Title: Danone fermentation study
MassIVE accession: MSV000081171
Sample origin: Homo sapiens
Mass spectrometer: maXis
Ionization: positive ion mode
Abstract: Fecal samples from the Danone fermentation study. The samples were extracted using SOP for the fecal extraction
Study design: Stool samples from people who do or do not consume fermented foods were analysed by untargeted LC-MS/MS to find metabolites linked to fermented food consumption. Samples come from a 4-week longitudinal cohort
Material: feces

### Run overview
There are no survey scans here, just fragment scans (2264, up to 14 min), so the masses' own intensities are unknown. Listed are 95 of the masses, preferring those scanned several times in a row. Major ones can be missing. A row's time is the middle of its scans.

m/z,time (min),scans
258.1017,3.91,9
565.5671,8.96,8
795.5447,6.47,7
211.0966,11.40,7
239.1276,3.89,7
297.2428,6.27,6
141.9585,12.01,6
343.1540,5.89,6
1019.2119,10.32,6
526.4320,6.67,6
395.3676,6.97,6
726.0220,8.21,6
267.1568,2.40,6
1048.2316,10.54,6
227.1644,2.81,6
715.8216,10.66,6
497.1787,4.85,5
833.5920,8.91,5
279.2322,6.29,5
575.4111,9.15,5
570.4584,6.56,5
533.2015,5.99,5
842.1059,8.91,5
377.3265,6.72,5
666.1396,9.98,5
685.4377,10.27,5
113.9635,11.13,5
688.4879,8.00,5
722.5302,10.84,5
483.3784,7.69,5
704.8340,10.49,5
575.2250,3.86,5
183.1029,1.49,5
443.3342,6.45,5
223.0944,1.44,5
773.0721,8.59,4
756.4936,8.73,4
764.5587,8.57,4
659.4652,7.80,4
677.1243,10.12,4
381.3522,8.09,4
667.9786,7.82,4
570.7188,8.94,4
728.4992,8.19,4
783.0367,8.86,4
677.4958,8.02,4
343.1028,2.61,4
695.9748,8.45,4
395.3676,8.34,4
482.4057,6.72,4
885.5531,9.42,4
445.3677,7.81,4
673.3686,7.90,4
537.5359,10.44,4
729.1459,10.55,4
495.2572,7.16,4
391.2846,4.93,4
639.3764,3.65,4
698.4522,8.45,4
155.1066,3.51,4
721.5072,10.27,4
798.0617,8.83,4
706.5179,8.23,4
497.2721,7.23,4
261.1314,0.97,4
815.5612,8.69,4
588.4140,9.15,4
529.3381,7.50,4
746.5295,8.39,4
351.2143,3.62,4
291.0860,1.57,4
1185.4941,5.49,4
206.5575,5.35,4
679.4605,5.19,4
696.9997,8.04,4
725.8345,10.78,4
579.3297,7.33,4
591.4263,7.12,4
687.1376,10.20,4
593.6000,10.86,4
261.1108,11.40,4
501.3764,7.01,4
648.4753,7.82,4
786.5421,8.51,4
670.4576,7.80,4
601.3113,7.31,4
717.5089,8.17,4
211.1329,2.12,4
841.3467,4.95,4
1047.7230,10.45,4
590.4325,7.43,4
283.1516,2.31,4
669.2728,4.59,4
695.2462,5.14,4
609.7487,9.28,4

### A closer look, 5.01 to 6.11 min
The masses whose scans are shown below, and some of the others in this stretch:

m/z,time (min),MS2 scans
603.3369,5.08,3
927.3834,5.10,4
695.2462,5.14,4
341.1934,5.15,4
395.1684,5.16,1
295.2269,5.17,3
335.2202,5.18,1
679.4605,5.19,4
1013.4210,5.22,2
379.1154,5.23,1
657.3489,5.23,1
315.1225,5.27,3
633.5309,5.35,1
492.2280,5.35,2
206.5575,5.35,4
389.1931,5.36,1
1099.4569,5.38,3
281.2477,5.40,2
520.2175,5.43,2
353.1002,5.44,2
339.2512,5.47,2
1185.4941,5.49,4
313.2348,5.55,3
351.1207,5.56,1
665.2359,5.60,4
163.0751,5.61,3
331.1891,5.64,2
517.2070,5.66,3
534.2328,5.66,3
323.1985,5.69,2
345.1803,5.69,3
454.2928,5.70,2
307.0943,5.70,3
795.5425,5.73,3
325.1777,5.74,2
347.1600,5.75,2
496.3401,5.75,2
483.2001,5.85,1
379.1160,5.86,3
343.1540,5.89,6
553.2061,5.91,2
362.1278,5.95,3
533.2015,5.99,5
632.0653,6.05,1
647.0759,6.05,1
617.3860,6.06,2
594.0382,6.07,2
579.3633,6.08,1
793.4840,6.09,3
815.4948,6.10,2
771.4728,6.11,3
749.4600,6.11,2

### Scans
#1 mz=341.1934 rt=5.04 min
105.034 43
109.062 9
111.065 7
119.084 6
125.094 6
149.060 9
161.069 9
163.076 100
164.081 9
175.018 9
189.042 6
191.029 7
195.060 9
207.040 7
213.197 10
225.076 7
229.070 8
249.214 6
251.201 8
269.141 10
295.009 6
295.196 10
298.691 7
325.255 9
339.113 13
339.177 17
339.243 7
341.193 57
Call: Ion formula probably C18H29O6+. This scan alone may not settle the call.

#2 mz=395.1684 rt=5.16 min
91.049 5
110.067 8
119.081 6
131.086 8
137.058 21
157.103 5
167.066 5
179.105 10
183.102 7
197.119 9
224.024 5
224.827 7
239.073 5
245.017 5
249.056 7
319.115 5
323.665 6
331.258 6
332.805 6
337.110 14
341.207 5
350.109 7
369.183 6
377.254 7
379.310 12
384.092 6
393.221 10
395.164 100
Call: Precursor loses C2H7N to 350.109. Small ions: 131.086 C10H11+, 119.081 C4H11N2O2+.

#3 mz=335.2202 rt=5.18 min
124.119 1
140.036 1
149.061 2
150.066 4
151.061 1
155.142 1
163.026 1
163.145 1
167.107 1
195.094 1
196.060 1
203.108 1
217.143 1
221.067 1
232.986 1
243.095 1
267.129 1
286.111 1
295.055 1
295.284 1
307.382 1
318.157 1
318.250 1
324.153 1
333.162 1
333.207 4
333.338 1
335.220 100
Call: The ion is C18H32NaO4+. This scan alone may not settle the call.

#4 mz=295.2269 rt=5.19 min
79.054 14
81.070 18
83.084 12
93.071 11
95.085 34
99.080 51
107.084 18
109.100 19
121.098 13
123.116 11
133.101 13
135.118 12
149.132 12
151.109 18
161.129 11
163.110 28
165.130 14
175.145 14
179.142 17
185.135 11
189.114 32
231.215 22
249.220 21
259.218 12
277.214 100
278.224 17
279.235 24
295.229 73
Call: Small ions: 149.132 C11H17+, 133.101 C10H13+, 95.085 C7H11+, 81.070 C6H9+, 79.054 C6H7+.

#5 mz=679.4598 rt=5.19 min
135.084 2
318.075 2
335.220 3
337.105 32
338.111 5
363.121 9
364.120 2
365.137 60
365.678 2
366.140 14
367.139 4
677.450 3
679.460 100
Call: Ion formula probably C33H68NaO12+. Another ion of the same compound would help confirm this.

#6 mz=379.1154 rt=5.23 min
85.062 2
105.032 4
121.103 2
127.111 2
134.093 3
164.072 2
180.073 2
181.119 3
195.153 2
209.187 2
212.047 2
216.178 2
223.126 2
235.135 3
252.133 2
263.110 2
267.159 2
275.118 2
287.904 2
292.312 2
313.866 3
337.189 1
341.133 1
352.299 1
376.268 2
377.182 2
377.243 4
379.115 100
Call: Ion formula probably C20H20NaO6+. This scan alone may not settle the call.

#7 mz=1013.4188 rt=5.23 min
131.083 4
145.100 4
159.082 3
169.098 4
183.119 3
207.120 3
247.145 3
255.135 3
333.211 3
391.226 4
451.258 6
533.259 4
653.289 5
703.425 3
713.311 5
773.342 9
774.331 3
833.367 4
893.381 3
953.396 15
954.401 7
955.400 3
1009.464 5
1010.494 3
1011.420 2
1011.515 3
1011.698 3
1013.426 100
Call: Precursor loses C2H4O2 to 953.396. Fragments: 713.311 C36H50NaO13+, 653.289 C34H46NaO11+, 451.258 C30H36NaO2+. Ion formula probably C46H70NaO23+.

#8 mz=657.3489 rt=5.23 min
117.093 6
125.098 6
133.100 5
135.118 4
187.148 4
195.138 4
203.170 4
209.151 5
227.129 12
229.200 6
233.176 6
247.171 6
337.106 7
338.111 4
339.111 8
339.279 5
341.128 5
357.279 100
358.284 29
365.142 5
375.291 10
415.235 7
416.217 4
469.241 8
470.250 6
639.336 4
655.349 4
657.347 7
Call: Ion formula probably C33H53O13+. This scan alone may not settle the call.

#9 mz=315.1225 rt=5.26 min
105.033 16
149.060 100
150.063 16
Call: Assigned product ions: 149.060 C9H9O2+, 105.033 C7H5O+. Tentatively Diethylene glycol dibenzoate, O=C(OCCOCCOC(=O)c1ccccc1)c1ccccc1 (C18H18O5, [M+H]+).
Structure candidates for C18H18O5 [M+H]+, most likely first: Diethylene glycol dibenzoate, O=C(OCCOCCOC(=O)c1ccccc1)c1ccccc1 62%; not listed 38%

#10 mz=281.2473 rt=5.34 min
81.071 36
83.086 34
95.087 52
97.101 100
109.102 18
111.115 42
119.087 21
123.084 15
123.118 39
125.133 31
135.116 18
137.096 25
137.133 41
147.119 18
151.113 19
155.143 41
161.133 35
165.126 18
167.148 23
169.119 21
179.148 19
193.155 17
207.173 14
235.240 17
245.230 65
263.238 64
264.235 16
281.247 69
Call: The ion is C18H33O2+. This scan alone may not settle the call.

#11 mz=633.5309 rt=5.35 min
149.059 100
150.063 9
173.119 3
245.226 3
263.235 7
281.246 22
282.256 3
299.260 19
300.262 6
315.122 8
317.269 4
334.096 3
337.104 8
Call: Fragment formulas: 281.246 C18H33O2+, 263.235 C18H31O+, 149.059 C9H9O2+. Ion formula probably C36H73O8+.

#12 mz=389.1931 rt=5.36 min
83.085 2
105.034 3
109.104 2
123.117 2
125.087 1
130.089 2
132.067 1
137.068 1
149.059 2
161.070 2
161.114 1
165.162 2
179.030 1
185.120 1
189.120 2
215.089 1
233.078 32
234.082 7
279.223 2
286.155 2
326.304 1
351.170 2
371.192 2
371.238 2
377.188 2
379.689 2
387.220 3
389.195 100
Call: Assigned product ions: 233.078 C11H14NaO4+, 215.089 C8H16NaO5+, 149.059 C9H9O2+, 123.117 C9H15+, 105.034 C7H5O+, 83.085 C6H11+. Ion formula probably C20H30NaO6+.

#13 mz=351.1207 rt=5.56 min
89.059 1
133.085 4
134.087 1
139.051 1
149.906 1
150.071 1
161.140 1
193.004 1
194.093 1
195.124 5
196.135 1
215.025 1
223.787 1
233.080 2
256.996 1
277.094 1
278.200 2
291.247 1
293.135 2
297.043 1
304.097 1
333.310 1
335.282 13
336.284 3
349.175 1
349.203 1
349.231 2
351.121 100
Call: The ion is C19H20NaO5+. Another ion of the same compound would help confirm this.

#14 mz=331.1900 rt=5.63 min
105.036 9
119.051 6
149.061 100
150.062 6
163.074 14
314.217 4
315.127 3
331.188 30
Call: Ion formula probably C20H27O4+. This scan alone may not settle the call.

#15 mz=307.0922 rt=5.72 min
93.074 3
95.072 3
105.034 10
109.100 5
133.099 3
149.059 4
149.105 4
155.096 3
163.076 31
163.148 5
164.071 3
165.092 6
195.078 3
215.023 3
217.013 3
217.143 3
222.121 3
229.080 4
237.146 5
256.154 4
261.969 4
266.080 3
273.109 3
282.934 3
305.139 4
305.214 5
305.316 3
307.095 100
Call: Ion formula probably C17H16NaO4+. This scan alone may not settle the call.

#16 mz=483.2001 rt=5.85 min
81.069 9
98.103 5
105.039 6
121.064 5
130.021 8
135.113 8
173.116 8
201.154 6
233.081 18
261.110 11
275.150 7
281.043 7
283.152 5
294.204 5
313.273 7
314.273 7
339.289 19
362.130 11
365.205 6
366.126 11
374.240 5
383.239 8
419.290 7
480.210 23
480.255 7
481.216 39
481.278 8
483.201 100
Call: Small ions: 81.069 C6H9+.

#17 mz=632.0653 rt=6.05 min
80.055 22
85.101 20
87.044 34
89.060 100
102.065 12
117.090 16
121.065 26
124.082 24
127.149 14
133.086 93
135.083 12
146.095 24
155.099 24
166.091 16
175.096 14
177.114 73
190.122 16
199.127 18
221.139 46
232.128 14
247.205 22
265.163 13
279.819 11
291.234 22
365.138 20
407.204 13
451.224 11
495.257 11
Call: Small ions: 89.060 C4H9O2+, 87.044 C4H7O2+, 85.101 C6H13+. Possible markers: 89.060 (polyethylene glycol unit).

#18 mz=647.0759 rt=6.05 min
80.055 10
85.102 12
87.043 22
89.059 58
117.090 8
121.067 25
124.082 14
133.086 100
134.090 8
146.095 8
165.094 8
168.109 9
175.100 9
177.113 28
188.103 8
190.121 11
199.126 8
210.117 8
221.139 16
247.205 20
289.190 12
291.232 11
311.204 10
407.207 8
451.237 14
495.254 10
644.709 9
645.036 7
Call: Small ions: 146.095 C10H12N+, 89.059 C4H9O2+, 87.043 C4H7O2+. Possible markers: 89.059 (polyethylene glycol unit).

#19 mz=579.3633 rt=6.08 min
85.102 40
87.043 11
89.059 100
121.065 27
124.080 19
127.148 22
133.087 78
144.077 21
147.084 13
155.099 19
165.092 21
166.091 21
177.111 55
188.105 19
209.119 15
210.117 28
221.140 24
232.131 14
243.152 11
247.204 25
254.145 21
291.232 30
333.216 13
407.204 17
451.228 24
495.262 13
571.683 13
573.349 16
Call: Small ions: 133.087 C6H13O3+, 127.148 C9H19+, 121.065 C8H9O+, 89.059 C4H9O2+, 85.102 C6H13+. Possible markers: 133.087 (polyethylene glycol unit), 89.059 (polyethylene glycol unit).

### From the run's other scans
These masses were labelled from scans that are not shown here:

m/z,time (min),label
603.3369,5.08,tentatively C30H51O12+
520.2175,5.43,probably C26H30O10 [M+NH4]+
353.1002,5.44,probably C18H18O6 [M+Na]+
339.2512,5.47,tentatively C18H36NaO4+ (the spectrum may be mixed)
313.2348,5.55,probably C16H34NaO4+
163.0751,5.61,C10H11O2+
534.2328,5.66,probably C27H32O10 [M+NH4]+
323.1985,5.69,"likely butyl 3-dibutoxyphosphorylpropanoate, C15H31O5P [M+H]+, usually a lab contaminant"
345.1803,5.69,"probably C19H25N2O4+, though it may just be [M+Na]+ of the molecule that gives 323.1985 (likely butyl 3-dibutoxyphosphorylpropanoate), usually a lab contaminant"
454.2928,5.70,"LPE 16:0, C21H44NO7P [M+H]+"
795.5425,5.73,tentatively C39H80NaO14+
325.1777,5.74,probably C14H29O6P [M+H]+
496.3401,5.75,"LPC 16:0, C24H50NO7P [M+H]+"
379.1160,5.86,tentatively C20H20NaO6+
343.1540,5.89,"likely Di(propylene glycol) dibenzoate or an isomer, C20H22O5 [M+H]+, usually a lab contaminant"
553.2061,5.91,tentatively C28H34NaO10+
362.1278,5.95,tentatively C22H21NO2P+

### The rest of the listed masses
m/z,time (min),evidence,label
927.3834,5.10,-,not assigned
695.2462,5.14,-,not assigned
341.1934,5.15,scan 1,tentatively C18H29O6+
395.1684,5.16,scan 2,not assigned
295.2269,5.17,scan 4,not assigned
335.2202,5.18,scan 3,probably C18H32NaO4+
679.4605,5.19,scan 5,tentatively C33H68NaO12+
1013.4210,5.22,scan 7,tentatively C46H70NaO23+
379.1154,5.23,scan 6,tentatively C20H20NaO6+
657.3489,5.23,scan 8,tentatively C33H53O13+
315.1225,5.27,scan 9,"tentatively Diethylene glycol dibenzoate, C18H18O5 [M+H]+, usually a lab contaminant"
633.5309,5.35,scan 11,tentatively C36H73O8+
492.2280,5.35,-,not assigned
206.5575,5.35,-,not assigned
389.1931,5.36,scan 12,tentatively C20H30NaO6+
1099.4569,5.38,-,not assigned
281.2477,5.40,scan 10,probably C18H33O2+
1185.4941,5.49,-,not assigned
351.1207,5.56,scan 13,probably C19H20NaO5+
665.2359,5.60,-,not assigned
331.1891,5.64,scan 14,tentatively C20H27O4+
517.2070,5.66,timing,probably [M+H]+ of the molecule that gives 534.2328 (C27H32O10)
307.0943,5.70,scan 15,tentatively C17H16NaO4+
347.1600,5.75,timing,probably [M+Na]+ of the molecule that gives 325.1777 (C14H29O6P)
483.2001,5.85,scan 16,not assigned
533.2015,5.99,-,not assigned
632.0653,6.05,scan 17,not assigned
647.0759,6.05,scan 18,not assigned
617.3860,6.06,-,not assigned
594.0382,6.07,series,"probably an ethoxylated polymer, one of a series 44.026 Da apart in neutral mass"
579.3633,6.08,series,"probably an ethoxylated polymer, one of a series 44.026 Da apart in neutral mass"
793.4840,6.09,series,"probably an ethoxylated polymer, one of a series 44.026 Da apart in neutral mass"
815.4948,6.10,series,"probably an ethoxylated polymer, one of a series 44.026 Da apart in neutral mass"
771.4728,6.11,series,"probably an ethoxylated polymer, one of a series 44.026 Da apart in neutral mass"
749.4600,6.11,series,"probably an ethoxylated polymer, one of a series 44.026 Da apart in neutral mass"

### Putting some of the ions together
- At 5.66 min, 2 masses probably come from one molecule, C27H32O10: 534.2328 [M+NH4]+ and 517.2070 [M+H]+.
- At 5.74 min, 2 masses probably come from one molecule, C14H29O6P: 325.1777 [M+H]+ and 347.1600 [M+Na]+.